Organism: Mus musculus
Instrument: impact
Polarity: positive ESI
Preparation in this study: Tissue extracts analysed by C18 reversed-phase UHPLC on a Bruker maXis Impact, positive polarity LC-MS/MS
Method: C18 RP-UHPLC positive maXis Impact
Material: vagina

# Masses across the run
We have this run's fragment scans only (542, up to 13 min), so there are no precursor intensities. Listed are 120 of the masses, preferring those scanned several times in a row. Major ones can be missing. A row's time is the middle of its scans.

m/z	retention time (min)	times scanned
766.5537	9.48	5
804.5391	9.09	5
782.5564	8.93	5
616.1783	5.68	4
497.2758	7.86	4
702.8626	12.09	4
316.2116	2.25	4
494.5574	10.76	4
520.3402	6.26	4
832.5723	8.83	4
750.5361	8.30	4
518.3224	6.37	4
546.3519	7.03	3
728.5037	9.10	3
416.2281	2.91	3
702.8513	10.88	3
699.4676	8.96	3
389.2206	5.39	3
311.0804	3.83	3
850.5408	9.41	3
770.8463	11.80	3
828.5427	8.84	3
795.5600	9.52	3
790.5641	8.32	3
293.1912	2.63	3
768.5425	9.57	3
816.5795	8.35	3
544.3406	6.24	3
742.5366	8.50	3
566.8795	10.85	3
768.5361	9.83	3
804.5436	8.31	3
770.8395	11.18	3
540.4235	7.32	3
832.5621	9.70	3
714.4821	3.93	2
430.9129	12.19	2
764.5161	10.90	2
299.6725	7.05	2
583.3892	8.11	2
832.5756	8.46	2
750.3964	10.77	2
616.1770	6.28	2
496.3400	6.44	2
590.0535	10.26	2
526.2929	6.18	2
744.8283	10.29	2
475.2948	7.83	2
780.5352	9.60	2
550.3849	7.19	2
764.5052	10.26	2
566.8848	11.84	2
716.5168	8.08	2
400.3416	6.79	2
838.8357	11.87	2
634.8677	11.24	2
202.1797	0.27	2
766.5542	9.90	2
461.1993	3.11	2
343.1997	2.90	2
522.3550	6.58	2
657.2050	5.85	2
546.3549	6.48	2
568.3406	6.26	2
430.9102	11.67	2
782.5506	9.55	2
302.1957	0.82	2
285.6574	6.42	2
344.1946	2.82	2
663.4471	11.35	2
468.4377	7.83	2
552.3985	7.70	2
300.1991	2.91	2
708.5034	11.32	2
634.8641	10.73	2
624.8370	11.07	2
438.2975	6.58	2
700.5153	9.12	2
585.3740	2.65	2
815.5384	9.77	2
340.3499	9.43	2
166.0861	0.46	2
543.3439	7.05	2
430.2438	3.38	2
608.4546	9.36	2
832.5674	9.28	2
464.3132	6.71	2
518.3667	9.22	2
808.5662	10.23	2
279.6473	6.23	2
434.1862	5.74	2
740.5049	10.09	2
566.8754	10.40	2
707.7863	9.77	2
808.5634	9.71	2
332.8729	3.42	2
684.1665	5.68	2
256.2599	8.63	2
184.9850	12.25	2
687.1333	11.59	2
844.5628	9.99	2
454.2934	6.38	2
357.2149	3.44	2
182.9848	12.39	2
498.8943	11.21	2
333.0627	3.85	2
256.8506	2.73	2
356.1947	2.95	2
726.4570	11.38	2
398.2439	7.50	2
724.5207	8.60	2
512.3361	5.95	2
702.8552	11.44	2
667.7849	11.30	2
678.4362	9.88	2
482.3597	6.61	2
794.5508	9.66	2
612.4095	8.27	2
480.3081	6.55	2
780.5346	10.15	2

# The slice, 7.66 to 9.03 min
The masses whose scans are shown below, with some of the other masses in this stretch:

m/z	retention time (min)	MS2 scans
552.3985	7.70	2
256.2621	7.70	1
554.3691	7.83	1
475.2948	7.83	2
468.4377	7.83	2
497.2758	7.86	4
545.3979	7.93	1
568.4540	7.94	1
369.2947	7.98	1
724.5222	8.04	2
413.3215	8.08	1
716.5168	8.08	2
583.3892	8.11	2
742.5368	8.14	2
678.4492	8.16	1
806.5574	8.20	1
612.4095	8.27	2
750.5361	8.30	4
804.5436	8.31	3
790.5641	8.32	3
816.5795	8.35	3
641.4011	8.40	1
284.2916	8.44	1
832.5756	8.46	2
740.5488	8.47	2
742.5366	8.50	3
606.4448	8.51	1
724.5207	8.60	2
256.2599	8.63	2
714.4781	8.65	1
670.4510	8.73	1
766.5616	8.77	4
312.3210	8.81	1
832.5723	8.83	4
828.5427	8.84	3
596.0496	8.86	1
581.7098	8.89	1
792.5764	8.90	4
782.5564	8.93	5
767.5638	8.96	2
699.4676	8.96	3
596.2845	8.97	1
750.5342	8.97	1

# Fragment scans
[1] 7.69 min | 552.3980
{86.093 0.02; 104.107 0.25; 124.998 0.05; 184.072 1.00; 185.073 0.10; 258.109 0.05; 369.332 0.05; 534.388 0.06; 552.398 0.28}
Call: C28H59NO7P+; most likely C28H58NO7P as [M+H]+. No structure assigned.
Fragment ions:
104.107 C5H14NO+
258.109 C8H21NO6P+
534.388 C28H57NO6P+ (loss of H2O)
552.398 C28H59NO7P+ (precursor)

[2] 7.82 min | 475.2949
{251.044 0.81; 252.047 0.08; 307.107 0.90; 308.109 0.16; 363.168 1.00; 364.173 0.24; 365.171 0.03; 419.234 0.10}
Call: Ion formula probably C28H44O4P+. A better scan would help confirm this.
Fragment ions:
251.044 C12H12O4P+
307.107 C16H20O4P+ (loss of C12H24)
419.234 C24H36O4P+ (loss of C4H8)

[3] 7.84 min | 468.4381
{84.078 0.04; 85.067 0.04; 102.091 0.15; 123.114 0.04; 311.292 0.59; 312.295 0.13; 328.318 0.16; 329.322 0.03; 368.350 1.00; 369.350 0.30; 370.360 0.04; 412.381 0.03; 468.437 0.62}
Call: Tentatively CCCCCCCCCCCCCCCCCC(=O)OCCN1C(C)(C)CC(O)CC1(C)C or a related isomer (C29H57NO3, [M+H]+).
Fragment ions:
102.091 C5H12NO+
311.292 C20H39O2+ (loss of C9H19NO)
328.318 C20H42NO2+ (loss of C9H16O)
368.350 C23H46NO2+ (loss of C6H12O)
369.350 C27H45+
468.437 C29H58NO3+ (precursor)

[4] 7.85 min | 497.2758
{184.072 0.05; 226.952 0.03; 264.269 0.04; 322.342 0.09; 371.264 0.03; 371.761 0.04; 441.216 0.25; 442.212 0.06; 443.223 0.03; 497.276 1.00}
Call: Ion formula probably C24H41N4O5S+. A better scan would help confirm this.
Fragment ions:
264.269 C18H34N+
441.216 C20H33N4O5S+ (loss of C4H8)
497.276 C24H41N4O5S+ (precursor)
Candidates for C24H40N4O5S [M+H]+, with the chance of each:
Cc1c(C)c(S(=O)(=O)NC(N)=NCCCC(N)C(=O)OC(C)(C)C)c(C)c2c1OC(C)(C)CC2 (0.31)
none of these (0.69)

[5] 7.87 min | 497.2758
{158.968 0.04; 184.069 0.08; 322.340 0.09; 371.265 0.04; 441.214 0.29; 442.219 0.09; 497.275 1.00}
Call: [M+H]+ of C24H40N4O5S; best candidate, uncertain: Cc1c(C)c(S(=O)(=O)NC(N)=NCCCC(N)C(=O)OC(C)(C)C)c(C)c2c1OC(C)(C)CC2. A better scan would help confirm this.
Fragment ions:
371.265 C18H35N4O4+ (loss of C6H6OS)
441.214 C20H33N4O5S+ (loss of C4H8)
497.275 C24H41N4O5S+ (precursor)
Candidates for C24H40N4O5S [M+H]+, with the chance of each:
Cc1c(C)c(S(=O)(=O)NC(N)=NCCCC(N)C(=O)OC(C)(C)C)c(C)c2c1OC(C)(C)CC2 (0.52)
none of these (0.48)

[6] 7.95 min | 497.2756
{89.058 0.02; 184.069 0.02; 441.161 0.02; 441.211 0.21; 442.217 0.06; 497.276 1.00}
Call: Ion formula probably C28H43NaO4P+. Another ion of the same compound would help confirm this.

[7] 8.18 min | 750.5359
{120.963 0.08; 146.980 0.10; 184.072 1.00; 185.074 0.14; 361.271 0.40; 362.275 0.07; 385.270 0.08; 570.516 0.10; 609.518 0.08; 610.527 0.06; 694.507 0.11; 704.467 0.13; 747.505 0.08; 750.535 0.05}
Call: Ion formula C43H77NO7P+; adduct and structure open. A better scan would help confirm this.
Fragment ions:
361.271 C23H37O3+
385.270 C18H42O6P+
610.527 C37H73NO3P+ (loss of C6H4O4)
750.535 C43H77NO7P+ (precursor)

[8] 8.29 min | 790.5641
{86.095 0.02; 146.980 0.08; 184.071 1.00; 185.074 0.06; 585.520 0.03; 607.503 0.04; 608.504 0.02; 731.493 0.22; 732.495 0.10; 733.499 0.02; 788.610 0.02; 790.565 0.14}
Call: Ion formula probably C44H82NNaO7P+.
Fragment ions:
731.493 C41H73NaO7P+ (loss of C3H9N)
790.565 C44H82NNaO7P+ (precursor)

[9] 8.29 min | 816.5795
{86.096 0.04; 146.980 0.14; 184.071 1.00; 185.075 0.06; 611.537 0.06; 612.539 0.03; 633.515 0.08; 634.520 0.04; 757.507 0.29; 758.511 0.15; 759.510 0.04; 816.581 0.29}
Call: Ion formula probably C46H84NNaO7P+. A better scan would help confirm this.
Fragment ions:
86.096 C5H12N+
757.507 C43H75NaO7P+ (loss of C3H9N)
758.511 C42H74NNaO7P+ (loss of C4H10)
816.581 C46H84NNaO7P+ (precursor)

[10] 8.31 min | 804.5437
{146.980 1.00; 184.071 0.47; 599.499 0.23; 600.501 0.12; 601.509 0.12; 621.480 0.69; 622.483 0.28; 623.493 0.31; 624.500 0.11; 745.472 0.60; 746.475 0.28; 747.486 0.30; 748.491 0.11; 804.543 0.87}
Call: Ion formula C44H80NNaO8P+; adduct and structure open.
Fragment ions:
745.472 C41H71NaO8P+ (loss of C3H9N)
747.486 C41H73NaO8P+ (loss of C3H7N)
804.543 C44H80NNaO8P+ (precursor)

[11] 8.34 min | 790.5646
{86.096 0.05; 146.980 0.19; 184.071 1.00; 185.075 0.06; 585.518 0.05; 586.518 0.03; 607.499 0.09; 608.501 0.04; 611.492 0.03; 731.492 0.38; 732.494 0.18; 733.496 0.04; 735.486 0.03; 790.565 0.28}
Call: Ion formula probably C44H82NNaO7P+. Class: Glycerophospholipids.
Fragment ions:
86.096 C5H12N+
731.492 C41H73NaO7P+ (loss of C3H9N)
790.565 C44H82NNaO7P+ (precursor)

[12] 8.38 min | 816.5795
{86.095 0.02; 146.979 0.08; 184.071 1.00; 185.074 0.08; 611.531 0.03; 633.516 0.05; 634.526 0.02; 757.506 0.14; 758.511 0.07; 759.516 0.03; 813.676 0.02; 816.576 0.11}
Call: Ion formula probably C46H84NNaO7P+. A better scan would help confirm this.
Fragment ions:
757.506 C43H75NaO7P+ (loss of C3H9N)

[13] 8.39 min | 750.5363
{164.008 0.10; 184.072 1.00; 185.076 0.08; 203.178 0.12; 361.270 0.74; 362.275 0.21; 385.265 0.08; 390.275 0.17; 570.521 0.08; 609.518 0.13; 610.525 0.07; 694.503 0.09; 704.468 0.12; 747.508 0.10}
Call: Ion formula C43H77NO7P+; adduct and structure open.

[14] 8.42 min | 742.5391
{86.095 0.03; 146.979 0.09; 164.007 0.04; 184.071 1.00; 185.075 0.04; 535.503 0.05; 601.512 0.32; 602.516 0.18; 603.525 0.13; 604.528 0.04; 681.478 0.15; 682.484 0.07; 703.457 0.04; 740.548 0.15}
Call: Ion formula C41H77NO8P+; adduct and structure open.

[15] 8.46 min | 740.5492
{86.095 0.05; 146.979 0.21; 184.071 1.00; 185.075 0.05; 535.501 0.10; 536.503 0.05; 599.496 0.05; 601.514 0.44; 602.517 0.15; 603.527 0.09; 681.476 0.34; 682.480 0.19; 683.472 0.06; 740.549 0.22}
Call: Ion formula C40H80NNaO7P+; adduct and structure open.
Fragment ions:
86.095 C5H12N+
681.476 C37H71NaO7P+ (loss of C3H9N)
682.480 C36H70NNaO7P+ (loss of C4H10)
740.549 C40H80NNaO7P+ (precursor)

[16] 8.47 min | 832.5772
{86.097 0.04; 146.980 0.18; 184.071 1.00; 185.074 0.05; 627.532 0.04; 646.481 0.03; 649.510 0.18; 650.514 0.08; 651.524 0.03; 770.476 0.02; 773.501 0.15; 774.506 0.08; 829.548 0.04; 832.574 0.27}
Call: Ion formula probably C46H84NNaO8P+.
Fragment ions:
773.501 C43H75NaO8P+ (loss of C3H9N)
774.506 C42H74NNaO8P+ (loss of C4H10)
832.574 C46H84NNaO8P+ (precursor)

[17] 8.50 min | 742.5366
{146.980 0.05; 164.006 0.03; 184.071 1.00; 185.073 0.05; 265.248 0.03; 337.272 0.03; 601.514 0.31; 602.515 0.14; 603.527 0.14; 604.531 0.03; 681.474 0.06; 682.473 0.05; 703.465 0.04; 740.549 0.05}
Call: Ion formula C41H77NO8P+; adduct and structure open.

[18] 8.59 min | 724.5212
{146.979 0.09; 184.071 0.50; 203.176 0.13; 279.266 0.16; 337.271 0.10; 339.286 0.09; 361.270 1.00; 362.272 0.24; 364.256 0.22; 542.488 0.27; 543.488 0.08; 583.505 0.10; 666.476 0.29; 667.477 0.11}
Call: Ion formula C41H75NO7P+; adduct and structure open. A better scan would help confirm this. Much of the strong signal is not assigned to this ion.

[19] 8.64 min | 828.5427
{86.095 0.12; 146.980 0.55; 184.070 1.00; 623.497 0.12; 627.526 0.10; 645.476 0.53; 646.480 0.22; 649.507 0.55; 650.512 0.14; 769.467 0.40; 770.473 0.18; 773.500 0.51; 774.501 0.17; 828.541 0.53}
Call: Mass differences fit C3H9N to 769.467. Low-mass fragments fit 86.095 C5H12N+. No confident formula. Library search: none.

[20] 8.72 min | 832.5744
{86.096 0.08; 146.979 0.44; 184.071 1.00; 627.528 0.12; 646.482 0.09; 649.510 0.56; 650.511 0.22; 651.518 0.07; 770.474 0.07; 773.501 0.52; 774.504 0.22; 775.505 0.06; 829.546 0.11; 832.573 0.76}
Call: Ion formula probably C46H84NNaO8P+.
Fragment ions:
86.096 C5H12N+
773.501 C43H75NaO8P+ (loss of C3H9N)
832.573 C46H84NNaO8P+ (precursor)

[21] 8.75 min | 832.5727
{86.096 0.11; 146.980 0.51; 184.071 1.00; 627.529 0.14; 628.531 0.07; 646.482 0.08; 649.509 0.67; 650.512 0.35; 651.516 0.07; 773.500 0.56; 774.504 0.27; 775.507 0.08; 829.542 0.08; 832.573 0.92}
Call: Mass differences fit C3H9N to 773.500. Low-mass fragments fit 86.096 C5H12N+. No confident formula. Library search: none.

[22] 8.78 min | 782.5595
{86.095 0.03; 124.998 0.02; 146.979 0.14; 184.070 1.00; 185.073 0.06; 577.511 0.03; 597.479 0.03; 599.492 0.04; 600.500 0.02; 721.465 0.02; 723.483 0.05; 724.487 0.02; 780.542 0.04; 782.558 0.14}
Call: Ion formula probably C44H81NO8P+.

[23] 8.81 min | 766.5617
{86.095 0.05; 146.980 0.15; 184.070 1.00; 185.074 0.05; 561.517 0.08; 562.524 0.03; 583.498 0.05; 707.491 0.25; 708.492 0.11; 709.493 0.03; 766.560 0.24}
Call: Ion formula probably C40H81NO10P+. A better scan would help confirm this.

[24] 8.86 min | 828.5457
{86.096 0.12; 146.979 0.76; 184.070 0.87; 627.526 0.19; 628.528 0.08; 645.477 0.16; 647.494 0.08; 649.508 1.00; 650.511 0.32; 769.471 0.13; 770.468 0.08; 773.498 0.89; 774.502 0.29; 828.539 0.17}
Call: Ion formula probably C46H80NNaO8P+.
Fragment ions:
86.096 C5H12N+
769.471 C43H71NaO8P+ (loss of C3H9N)
770.468 C42H70NNaO8P+ (loss of C4H10)

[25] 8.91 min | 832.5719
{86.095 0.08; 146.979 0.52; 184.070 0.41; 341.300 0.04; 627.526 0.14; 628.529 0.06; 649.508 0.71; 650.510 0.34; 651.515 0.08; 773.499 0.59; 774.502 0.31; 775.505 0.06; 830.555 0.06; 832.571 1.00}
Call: Mass differences fit C3H9N to 773.499. Low-mass fragments fit 86.095 C5H12N+. No confident formula. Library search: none.

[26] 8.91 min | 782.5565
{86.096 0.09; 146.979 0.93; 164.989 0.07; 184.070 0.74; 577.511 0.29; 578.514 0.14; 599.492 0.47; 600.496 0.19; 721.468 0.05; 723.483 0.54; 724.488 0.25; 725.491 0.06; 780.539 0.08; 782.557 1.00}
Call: Mass differences fit C3H9N to 723.483. Low-mass fragments fit 86.096 C5H12N+. No confident formula. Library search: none.

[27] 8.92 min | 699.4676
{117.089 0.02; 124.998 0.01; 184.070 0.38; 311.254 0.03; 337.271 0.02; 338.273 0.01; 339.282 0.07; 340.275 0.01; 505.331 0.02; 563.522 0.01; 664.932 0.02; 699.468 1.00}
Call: Ion formula probably C37H68N2O8P+. A better scan would help confirm this.

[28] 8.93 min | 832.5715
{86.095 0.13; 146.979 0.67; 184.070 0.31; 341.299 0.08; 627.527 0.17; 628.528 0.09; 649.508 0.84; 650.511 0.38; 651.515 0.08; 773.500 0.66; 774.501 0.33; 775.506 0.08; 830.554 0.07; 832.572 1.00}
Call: Mass differences fit C3H9N to 773.500. Low-mass fragments fit 86.095 C5H12N+. No confident formula. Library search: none.

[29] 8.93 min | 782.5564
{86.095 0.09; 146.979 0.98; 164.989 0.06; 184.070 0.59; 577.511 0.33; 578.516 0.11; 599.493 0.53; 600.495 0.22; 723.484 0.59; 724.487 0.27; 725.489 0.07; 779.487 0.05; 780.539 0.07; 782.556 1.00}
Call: Mass differences fit C3H9N to 723.484. Low-mass fragments fit 86.095 C5H12N+. No confident formula. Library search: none.

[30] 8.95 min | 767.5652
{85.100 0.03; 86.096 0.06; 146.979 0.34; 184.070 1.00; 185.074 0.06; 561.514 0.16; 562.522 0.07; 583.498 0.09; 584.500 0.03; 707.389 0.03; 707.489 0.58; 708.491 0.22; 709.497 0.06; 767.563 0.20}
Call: Ion formula probably C40H81NO10P+. What was isolated is the M+1 isotope of that ion.

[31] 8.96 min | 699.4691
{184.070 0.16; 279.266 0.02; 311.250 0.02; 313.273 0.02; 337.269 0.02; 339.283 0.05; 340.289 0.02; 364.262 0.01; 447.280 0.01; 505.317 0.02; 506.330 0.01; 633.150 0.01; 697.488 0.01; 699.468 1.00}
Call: Ion formula probably C37H68N2O8P+. A better scan would help confirm this.

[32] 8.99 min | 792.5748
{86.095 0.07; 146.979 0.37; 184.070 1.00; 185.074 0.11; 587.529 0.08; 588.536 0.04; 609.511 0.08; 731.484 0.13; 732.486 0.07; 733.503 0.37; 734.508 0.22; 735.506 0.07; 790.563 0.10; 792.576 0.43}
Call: Ion formula probably C42H83NO10P+. A better scan would help confirm this.

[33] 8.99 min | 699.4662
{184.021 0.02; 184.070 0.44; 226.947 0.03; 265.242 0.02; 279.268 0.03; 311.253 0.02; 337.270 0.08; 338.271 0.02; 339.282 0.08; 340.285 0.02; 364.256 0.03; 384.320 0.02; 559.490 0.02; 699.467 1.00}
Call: Ion formula probably C37H68N2O8P+. A better scan would help confirm this.

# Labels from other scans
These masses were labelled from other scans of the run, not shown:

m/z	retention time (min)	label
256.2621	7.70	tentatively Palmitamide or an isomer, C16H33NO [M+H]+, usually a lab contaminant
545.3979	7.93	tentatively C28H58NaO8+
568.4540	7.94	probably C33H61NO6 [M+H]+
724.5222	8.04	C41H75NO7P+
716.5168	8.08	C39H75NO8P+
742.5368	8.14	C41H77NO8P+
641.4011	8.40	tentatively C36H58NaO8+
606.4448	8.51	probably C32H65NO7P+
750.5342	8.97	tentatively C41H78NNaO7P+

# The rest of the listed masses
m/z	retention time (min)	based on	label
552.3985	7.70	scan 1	probably C28H58NO7P [M+H]+
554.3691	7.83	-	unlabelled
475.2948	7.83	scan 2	tentatively C28H44O4P+
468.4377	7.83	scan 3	tentatively CCCCCCCCCCCCCCCCCC(=O)OCCN1C(C)(C)CC(O)CC1(C)C or an isomer, C29H57NO3 [M+H]+, usually a lab contaminant
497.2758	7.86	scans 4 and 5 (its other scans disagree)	tentatively Cc1c(C)c(S(=O)(=O)NC(N)=NCCCC(N)C(=O)OC(C)(C)C)c(C)c2c1OC(C)(C)CC2, C24H40N4O5S [M+H]+
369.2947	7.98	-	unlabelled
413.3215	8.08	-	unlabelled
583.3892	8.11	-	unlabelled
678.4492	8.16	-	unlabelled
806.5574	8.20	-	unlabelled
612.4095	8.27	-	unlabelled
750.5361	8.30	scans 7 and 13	probably C43H77NO7P+
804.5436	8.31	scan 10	C44H80NNaO8P+
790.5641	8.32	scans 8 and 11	tentatively C44H82NNaO7P+
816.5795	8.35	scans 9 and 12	tentatively C46H84NNaO7P+
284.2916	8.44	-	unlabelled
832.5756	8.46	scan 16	tentatively C46H84NNaO8P+
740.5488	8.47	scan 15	C40H80NNaO7P+
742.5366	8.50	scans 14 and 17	probably C41H77NO8P+
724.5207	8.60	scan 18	probably C41H75NO7P+ (the spectrum may be mixed)
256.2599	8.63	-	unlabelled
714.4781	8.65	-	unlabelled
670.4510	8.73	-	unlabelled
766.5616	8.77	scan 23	tentatively C40H81NO10P+
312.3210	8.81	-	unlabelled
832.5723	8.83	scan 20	tentatively C46H84NNaO8P+
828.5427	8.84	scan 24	tentatively C46H80NNaO8P+
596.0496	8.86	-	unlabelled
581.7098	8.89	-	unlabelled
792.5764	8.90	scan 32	tentatively C42H83NO10P+
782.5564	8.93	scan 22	tentatively C44H81NO8P+
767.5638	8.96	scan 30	perhaps an isotope peak of C40H81NO10P+
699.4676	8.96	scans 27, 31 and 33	tentatively C37H68N2O8P+
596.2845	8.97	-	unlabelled